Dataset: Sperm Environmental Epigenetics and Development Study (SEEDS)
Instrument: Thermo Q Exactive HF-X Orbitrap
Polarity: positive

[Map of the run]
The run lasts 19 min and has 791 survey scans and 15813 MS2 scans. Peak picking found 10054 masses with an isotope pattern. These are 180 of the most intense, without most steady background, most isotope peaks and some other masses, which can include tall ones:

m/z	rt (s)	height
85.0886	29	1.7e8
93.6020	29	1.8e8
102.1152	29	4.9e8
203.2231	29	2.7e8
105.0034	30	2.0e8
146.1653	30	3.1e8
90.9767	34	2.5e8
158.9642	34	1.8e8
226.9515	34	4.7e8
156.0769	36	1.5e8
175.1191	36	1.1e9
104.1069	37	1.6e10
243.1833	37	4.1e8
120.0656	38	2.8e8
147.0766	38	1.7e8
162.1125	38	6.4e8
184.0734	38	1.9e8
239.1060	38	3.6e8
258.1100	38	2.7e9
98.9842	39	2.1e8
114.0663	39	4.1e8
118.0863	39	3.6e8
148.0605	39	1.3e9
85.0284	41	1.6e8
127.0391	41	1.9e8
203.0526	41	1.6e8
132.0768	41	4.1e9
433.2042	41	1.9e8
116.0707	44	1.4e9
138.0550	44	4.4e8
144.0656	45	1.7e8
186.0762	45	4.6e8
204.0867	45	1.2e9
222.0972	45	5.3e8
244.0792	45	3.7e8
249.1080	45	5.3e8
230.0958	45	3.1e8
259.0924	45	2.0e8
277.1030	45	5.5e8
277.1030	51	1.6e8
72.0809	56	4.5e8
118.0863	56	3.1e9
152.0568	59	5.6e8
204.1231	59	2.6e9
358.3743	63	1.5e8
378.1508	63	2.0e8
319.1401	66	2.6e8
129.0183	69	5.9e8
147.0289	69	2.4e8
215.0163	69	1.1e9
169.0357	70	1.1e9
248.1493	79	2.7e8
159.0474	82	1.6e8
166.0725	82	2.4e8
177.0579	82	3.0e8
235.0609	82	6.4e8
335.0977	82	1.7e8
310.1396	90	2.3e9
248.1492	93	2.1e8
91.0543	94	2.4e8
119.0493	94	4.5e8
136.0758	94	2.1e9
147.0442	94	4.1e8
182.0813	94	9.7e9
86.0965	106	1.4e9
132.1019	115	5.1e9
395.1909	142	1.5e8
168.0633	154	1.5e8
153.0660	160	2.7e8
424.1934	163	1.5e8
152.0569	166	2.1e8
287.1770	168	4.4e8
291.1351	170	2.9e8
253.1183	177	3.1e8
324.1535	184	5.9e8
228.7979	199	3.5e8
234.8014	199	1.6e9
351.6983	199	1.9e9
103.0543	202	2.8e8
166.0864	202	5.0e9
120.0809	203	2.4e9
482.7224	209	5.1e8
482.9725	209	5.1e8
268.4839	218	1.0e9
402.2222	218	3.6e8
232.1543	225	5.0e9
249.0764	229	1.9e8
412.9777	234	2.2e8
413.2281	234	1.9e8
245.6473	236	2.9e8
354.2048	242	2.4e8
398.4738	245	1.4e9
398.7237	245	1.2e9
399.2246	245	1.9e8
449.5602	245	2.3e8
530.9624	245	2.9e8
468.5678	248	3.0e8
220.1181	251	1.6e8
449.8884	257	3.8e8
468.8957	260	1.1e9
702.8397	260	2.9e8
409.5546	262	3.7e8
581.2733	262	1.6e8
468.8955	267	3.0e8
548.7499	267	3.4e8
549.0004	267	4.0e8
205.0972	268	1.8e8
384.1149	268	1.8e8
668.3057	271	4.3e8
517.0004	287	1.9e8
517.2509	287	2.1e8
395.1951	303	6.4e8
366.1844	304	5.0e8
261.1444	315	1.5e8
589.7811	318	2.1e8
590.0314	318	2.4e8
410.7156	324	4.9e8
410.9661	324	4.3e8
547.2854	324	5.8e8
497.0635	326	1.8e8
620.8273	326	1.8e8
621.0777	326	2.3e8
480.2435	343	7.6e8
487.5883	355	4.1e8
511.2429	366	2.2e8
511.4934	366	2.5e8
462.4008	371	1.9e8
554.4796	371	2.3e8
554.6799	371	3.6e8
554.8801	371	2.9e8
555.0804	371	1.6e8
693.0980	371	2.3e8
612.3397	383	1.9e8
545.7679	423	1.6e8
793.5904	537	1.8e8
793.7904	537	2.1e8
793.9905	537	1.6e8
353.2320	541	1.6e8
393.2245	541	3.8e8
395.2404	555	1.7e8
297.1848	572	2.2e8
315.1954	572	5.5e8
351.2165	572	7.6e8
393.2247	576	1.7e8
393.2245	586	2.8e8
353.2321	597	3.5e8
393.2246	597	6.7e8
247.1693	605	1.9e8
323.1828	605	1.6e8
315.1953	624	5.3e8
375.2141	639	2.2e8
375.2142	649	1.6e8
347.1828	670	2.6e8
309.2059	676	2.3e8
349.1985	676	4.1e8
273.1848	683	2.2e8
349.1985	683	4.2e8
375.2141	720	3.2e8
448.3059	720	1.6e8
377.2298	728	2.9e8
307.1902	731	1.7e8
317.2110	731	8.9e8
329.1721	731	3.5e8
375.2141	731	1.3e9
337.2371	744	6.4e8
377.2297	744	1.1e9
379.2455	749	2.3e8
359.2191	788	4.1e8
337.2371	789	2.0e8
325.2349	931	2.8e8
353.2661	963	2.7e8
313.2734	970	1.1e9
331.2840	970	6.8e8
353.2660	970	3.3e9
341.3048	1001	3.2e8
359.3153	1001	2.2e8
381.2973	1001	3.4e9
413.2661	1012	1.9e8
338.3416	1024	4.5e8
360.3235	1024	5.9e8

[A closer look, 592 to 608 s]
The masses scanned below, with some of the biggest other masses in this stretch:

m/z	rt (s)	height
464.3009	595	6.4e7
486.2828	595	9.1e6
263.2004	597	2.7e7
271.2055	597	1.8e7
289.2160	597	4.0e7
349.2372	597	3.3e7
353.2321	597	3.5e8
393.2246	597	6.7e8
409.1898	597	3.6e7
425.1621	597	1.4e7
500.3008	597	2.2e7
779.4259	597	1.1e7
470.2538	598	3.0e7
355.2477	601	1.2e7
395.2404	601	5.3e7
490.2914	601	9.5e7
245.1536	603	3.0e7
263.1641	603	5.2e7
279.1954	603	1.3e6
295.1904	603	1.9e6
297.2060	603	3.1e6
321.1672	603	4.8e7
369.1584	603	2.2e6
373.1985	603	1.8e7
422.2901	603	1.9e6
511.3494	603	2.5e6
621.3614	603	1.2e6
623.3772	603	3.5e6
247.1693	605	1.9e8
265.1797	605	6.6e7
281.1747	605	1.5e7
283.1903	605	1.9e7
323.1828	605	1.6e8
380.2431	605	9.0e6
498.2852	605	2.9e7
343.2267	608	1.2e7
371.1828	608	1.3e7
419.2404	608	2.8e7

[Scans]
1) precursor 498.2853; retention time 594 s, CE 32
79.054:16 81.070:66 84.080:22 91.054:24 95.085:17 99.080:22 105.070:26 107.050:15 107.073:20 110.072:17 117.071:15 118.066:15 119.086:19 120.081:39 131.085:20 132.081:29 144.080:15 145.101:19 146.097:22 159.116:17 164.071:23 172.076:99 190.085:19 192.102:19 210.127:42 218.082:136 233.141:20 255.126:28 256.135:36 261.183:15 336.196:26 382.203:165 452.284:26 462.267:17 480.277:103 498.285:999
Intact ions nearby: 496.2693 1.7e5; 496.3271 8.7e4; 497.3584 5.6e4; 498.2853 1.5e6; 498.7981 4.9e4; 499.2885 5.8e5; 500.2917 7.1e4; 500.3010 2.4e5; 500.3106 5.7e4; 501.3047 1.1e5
The ion is C29H40NO6+. Estimated probability 0.98.
Assigned peaks: 498.285 C29H40NO6+ precursor; 480.277 C29H38NO5+; 382.203 C23H28NO4+; 336.196 C22H26NO2+; 255.126 C16H17NO2+•; 233.141 C14H19NO2+•; 218.082 C12H12NO3+; 210.127 C15H16N+; 192.102 C11H14NO2+; 172.076 C11H10NO+; 164.071 C9H10NO2+; 159.116 C12H15+; 146.097 C10H12N+; 145.101 C11H13+; 144.080 C10H10N+; 132.081 C9H10N+; 131.085 C10H11+; 120.081 C8H10N+; 119.086 C9H11+; 118.066 C8H8N+; 107.073 C7H9N+•; 107.050 C7H7O+; 105.070 C8H9+; 99.080 C6H11O+; 95.085 C7H11+; 91.054 C7H7+; 84.080 C5H10N+; 81.070 C6H9+; 79.054 C6H7+

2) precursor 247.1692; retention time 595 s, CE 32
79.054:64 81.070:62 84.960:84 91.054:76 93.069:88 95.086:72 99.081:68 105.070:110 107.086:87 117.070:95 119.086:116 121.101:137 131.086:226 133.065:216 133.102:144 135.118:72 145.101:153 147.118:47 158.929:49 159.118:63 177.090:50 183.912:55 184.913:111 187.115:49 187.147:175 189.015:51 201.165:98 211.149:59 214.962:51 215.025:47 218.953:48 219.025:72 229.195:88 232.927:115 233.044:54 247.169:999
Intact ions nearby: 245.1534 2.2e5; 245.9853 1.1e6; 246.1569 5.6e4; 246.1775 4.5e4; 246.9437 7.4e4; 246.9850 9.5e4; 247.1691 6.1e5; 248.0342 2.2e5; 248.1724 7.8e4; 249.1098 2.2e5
The ion is C16H23O2+. Estimated probability 1.00.
Assigned peaks: 247.169 C16H23O2+ precursor; 211.149 C16H19+; 187.147 C14H19+; 177.090 C11H13O2+; 145.101 C11H13+; 135.118 C10H15+; 133.102 C10H13+; 133.065 C9H9O+; 131.086 C10H11+; 121.101 C9H13+; 119.086 C9H11+; 117.070 C9H9+; 107.086 C8H11+; 105.070 C8H9+; 99.081 C6H11O+; 95.086 C7H11+; 93.069 C7H9+; 91.054 C7H7+; 81.070 C6H9+; 79.054 C6H7+

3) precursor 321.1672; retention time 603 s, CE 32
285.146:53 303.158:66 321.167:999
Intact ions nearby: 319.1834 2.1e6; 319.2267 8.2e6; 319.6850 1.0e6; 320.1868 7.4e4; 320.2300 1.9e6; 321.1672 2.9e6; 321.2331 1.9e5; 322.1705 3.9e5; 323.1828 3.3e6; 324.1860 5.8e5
Tentative composition C16H26NaO5+. Estimated probability 0.70.
Assigned peaks: 321.167 C16H26NaO5+ precursor; 303.158 C16H24NaO4+

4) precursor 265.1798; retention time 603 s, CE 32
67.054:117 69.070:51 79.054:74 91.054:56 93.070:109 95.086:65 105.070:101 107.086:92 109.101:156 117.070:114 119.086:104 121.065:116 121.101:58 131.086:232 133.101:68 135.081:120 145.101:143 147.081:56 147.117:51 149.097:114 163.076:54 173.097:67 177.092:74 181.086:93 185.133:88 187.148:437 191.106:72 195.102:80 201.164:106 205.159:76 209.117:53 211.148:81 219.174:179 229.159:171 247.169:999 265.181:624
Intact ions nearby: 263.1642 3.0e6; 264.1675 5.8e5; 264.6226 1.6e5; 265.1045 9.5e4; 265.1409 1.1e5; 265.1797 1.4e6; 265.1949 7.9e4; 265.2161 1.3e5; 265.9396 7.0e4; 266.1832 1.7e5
The ion is C16H25O3+. Estimated probability 1.00.
Assigned peaks: 265.181 C16H25O3+ precursor; 247.169 C16H23O2+; 229.159 C16H21O+; 219.174 C15H23O+; 211.148 C16H19+; 209.117 C12H17O3+; 205.159 C14H21O+; 201.164 C15H21+; 195.102 C11H15O3+; 191.106 C12H15O2+; 187.148 C14H19+; 185.133 C14H17+; 181.086 C10H13O3+; 177.092 C11H13O2+; 163.076 C10H11O2+; 149.097 C10H13O+; 147.117 C11H15+; 147.081 C10H11O+; 145.101 C11H13+; 135.081 C9H11O+; 133.101 C10H13+; 131.086 C10H11+; 121.101 C9H13+; 121.065 C8H9O+; 119.086 C9H11+; 117.070 C9H9+; 109.101 C8H13+; 107.086 C8H11+; 105.070 C8H9+; 95.086 C7H11+; 93.070 C7H9+; 91.054 C7H7+; 79.054 C6H7+; 69.070 C5H9+; 67.054 C5H7+

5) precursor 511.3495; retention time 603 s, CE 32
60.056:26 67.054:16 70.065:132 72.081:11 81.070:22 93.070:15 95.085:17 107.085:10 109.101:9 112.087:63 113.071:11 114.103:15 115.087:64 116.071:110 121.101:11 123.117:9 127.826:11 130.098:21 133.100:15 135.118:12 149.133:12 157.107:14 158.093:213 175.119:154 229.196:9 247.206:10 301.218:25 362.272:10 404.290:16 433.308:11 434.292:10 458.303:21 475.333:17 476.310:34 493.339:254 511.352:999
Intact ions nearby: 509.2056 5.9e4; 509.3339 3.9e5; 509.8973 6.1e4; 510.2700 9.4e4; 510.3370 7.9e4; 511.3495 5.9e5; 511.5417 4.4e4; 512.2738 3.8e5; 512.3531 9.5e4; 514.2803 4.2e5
Likely formula C26H46N4O6 ([M+H]+, ion C26H47N4O6+). Estimated probability 0.95.
Assigned peaks: 511.352 C26H47N4O6+ precursor; 493.339 C26H45N4O5+; 458.303 C26H40N3O4+; 434.292 C25H40NO5+; 404.290 C23H38N3O3+; 247.206 C17H27O+; 175.119 C6H15N4O2+; 158.093 C6H12N3O2+; 149.133 C11H17+; 135.118 C10H15+; 130.098 C5H12N3O+; 121.101 C9H13+; 116.071 C5H10NO2+; 115.087 C5H11N2O+; 114.103 C5H12N3+; 113.071 C5H9N2O+; 112.087 C5H10N3+; 107.085 C8H11+; 95.085 C7H11+; 93.070 C7H9+; 81.070 C6H9+; 72.081 C4H10N+; 70.065 C4H8N+; 67.054 C5H7+
Possible structures for C26H46N4O6 [M+H]+ (probability): 9% CCCCCC(O)C=CC1C(O)CC(=O)C1CCCCCCC(=O)NC(CCCNC(=N)N)C(=O)O (in silico); 3% CCCCCC(O)C=CC1C2CC(OO2)C1CCCCCCC(=O)NC(CCCNC(=N)N)C(=O)O (in silico); 88% something else

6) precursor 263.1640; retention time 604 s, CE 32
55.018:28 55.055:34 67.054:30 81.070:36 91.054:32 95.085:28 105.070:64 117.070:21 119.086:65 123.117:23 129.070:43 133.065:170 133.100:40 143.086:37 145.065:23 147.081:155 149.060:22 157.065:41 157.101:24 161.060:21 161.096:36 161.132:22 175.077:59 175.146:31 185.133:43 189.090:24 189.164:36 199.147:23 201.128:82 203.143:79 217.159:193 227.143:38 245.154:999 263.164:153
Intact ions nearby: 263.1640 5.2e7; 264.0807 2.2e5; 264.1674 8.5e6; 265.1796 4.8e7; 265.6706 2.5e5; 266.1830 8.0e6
The ion is C16H23O3+. A better scan would help confirm this. Estimated probability 0.98.
Assigned peaks: 263.164 C16H23O3+ precursor; 245.154 C16H21O2+; 217.159 C15H21O+; 203.143 C14H19O+; 201.128 C14H17O+; 185.133 C14H17+; 147.081 C10H11O+; 133.065 C9H9O+; 129.070 C10H9+; 119.086 C9H11+; 105.070 C8H9+

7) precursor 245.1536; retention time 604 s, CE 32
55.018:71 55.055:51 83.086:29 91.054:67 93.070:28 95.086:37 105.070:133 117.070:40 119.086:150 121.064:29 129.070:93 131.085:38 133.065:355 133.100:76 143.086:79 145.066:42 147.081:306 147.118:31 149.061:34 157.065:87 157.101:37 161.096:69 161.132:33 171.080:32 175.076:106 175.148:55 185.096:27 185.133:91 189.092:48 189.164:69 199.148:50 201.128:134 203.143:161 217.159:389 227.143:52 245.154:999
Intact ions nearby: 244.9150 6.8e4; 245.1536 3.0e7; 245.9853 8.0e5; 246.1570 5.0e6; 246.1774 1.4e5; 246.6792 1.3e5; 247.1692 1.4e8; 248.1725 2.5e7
Comes out with scan 6, whose fragments include this mass, so it may be a piece formed before the scan. Going by this scan only: The ion is C16H21O2+. May be an in-source fragment. Estimated probability 0.99.
Assigned peaks: 245.154 C16H21O2+ precursor; 227.143 C16H19O+; 217.159 C15H21O+; 203.143 C14H19O+; 201.128 C14H17O+; 199.148 C15H19+; 189.164 C14H21+; 185.133 C14H17+; 185.096 C13H13O+; 175.148 C13H19+; 175.076 C11H11O2+; 171.080 C12H11O+; 161.132 C12H17+; 161.096 C11H13O+; 157.101 C12H13+; 157.065 C11H9O+; 149.061 C9H9O2+; 147.081 C10H11O+; 145.066 C10H9O+; 143.086 C11H11+; 133.065 C9H9O+; 131.085 C10H11+; 129.070 C10H9+; 121.064 C8H9O+; 119.086 C9H11+; 117.070 C9H9+; 105.070 C8H9+; 95.086 C7H11+; 93.070 C7H9+; 91.054 C7H7+; 83.086 C6H11+; 55.055 C4H7+; 55.018 C3H3O+

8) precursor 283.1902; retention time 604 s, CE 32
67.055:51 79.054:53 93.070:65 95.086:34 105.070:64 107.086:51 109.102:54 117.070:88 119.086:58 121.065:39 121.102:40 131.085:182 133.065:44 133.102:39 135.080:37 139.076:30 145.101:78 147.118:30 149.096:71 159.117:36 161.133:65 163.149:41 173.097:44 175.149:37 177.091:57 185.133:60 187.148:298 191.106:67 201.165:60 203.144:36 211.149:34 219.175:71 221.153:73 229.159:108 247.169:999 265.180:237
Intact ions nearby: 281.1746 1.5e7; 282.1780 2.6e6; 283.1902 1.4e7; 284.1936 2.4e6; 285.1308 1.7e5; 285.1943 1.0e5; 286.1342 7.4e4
The ion is C16H27O4+. Estimated probability 0.99.
Assigned peaks: 265.180 C16H25O3+; 247.169 C16H23O2+; 229.159 C16H21O+; 219.175 C15H23O+; 201.165 C15H21+; 187.148 C14H19+; 185.133 C14H17+; 163.149 C12H19+; 161.133 C12H17+; 149.096 C10H13O+; 145.101 C11H13+; 133.065 C9H9O+; 131.085 C10H11+; 121.102 C9H13+; 119.086 C9H11+; 117.070 C9H9+; 109.102 C8H13+; 107.086 C8H11+; 105.070 C8H9+; 93.070 C7H9+; 79.054 C6H7+; 67.055 C5H7+

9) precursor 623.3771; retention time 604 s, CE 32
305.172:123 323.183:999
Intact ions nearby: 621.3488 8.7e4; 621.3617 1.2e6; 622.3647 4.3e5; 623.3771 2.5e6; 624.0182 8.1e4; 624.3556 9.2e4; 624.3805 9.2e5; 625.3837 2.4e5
Tentative formulas, best first: C32H56NaO10+ 0.51. If right, neutral C32H56O10, [M+Na]+. Under C32H56NaO10+: fragment formulas: 323.183 C16H28NaO5+, 305.172 C16H26NaO4+. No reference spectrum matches.

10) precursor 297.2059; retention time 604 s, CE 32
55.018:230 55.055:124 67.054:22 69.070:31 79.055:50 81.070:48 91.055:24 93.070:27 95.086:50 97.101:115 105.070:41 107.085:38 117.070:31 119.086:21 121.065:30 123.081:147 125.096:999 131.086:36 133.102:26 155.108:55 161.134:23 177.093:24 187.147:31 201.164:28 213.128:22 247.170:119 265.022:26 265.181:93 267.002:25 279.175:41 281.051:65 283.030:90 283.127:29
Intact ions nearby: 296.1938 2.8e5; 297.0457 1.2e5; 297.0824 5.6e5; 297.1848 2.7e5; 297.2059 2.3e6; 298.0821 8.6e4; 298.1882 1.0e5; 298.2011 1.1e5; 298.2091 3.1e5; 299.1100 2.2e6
Likely formula C17H28O4 ([M+H]+, ion C17H29O4+). Estimated probability 0.82.
Assigned peaks: 265.181 C16H25O3+; 247.170 C16H23O2+; 155.108 C9H15O2+; 125.096 C8H13O+; 123.081 C8H11O+; 105.070 C8H9+; 97.101 C7H13+; 95.086 C7H11+; 81.070 C6H9+; 79.055 C6H7+; 55.055 C4H7+; 55.018 C3H3O+

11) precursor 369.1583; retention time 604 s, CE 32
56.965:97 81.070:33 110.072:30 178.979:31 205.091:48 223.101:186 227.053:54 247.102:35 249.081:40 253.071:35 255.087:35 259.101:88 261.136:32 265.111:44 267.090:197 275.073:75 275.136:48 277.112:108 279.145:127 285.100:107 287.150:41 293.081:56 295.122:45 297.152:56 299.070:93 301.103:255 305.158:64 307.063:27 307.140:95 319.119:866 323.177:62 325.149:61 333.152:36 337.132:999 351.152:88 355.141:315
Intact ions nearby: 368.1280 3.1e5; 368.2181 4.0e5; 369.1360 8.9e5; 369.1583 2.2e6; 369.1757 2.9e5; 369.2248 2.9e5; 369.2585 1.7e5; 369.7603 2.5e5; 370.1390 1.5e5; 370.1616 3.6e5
Precursor loses CH4O to 337.132, C6H10O4 to 223.101. Formula: undetermined. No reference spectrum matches.

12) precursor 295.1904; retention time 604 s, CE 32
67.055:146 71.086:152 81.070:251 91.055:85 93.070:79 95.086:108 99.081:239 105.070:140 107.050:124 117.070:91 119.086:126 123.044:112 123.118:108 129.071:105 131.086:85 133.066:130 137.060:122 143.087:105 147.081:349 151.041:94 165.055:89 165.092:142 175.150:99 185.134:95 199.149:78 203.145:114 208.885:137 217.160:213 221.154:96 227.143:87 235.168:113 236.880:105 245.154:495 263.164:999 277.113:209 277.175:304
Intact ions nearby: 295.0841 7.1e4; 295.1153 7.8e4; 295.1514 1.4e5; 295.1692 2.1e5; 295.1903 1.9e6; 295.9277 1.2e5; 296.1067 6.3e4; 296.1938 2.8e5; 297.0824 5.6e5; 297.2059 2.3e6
Precursor loses CH4O to 263.164. Small ions: 165.092 C10H13O2+, 137.060 C8H9O2+, 123.044 C7H7O2+, 117.070 C9H9+, 107.050 C7H7O+, 105.070 C8H9+, 99.081 C6H11O+, 95.086 C7H11+, 93.070 C7H9+, 91.055 C7H7+, 81.070 C6H9+, 71.086 C5H11+, 67.055 C5H7+. Formula: undetermined. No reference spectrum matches.

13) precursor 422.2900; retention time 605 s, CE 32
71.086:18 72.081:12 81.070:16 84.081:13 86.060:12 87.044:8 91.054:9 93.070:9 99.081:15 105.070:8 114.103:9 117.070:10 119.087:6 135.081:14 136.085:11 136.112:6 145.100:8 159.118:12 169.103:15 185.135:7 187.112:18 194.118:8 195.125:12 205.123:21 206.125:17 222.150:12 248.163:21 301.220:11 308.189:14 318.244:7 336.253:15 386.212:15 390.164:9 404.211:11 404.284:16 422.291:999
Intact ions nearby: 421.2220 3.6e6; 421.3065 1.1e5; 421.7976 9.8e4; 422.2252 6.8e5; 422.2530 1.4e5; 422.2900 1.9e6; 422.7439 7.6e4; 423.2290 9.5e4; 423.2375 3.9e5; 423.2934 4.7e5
Tentative composition C24H40NO5+. Estimated probability 0.87.
Assigned peaks: 422.291 C24H40NO5+ precursor; 336.253 C20H34NO3+; 318.244 C20H32NO2+; 205.123 C13H17O2+; 195.125 C11H17NO2+•; 194.118 C11H16NO2+; 187.112 C13H15O+; 145.100 C11H13+; 136.112 C9H14N+; 135.081 C9H11O+; 119.087 C9H11+; 117.070 C9H9+; 105.070 C8H9+; 99.081 C6H11O+; 93.070 C7H9+; 91.054 C7H7+; 87.044 C4H7O2+; 86.060 C4H8NO+; 84.081 C5H10N+; 81.070 C6H9+; 72.081 C4H10N+; 71.086 C5H11+

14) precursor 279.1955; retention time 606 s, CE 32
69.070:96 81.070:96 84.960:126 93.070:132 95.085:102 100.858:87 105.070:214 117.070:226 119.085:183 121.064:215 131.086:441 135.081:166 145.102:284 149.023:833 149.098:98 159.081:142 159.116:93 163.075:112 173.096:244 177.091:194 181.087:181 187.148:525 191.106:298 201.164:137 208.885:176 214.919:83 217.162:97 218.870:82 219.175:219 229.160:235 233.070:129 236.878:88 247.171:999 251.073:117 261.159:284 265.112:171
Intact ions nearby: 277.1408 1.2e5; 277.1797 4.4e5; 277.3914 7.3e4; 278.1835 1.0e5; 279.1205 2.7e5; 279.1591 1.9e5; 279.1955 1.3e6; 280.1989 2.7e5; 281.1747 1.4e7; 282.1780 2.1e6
Precursor loses CH4O to 247.171, C2H4O2 to 219.175. Small ions: 145.102 C11H13+, 135.081 C9H11O+, 131.086 C10H11+, 121.064 C8H9O+, 117.070 C9H9+, 105.070 C8H9+, 93.070 C7H9+, 81.070 C6H9+, 69.070 C5H9+. Formula: undetermined. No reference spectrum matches.

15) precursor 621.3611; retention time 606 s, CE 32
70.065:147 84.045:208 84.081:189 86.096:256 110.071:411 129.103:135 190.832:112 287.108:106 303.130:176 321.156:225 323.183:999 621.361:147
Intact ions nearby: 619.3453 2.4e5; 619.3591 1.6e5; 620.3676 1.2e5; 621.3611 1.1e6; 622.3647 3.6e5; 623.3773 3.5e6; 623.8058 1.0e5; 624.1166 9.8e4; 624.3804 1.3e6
Small ions: 129.103 C6H13N2O+, 110.071 C5H8N3+, 86.096 C5H12N+, 84.081 C5H10N+, 84.045 C4H6NO+, 70.065 C4H8N+. Tentative formulas, best first: C30H49N6O8+ 0.40. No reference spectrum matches.

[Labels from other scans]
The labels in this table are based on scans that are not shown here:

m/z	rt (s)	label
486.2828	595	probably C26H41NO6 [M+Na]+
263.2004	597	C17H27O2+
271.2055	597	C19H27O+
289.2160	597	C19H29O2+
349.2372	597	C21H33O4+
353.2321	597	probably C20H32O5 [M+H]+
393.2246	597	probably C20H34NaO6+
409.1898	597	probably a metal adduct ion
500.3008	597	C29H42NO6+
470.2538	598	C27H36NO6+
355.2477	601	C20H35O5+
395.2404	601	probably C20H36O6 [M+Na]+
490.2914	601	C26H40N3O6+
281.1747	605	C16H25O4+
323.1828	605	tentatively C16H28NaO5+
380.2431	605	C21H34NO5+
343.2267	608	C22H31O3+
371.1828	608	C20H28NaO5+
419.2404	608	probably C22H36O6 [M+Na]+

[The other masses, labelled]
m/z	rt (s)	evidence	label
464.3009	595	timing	probably [M+H]+ of the molecule that gives 486.2828 (C26H41NO6)
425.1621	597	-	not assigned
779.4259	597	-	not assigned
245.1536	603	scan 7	C16H21O2+
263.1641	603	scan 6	probably C16H23O3+
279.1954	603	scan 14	not assigned
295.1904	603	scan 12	not assigned
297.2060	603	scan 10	probably C17H28O4 [M+H]+
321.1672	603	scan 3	tentatively C16H26NaO5+
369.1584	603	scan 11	not assigned
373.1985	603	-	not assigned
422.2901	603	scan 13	tentatively C24H40NO5+
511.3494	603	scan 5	probably C26H46N4O6 [M+H]+
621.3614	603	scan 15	not assigned
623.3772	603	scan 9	not assigned
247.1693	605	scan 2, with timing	probably [M+H-2H2O]+ of the molecule that gives 283.1903 (C16H26O4)
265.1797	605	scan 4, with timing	probably [M+H-H2O]+ of the molecule that gives 283.1903 (C16H26O4)
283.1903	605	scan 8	C16H27O4+, which with 265.1797 and 247.1693 fits [M+H]+ of C16H26O4
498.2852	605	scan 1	C29H40NO6+

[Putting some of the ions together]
- At 595 s, 2 masses probably come from one molecule, C26H41NO6: 486.2828 [M+Na]+ and 464.3009 [M+H]+.
- At 605 s, 3 masses probably come from one molecule, C16H26O4: 283.1903 [M+H]+, 265.1797 [M+H-H2O]+ and 247.1693 [M+H-2H2O]+.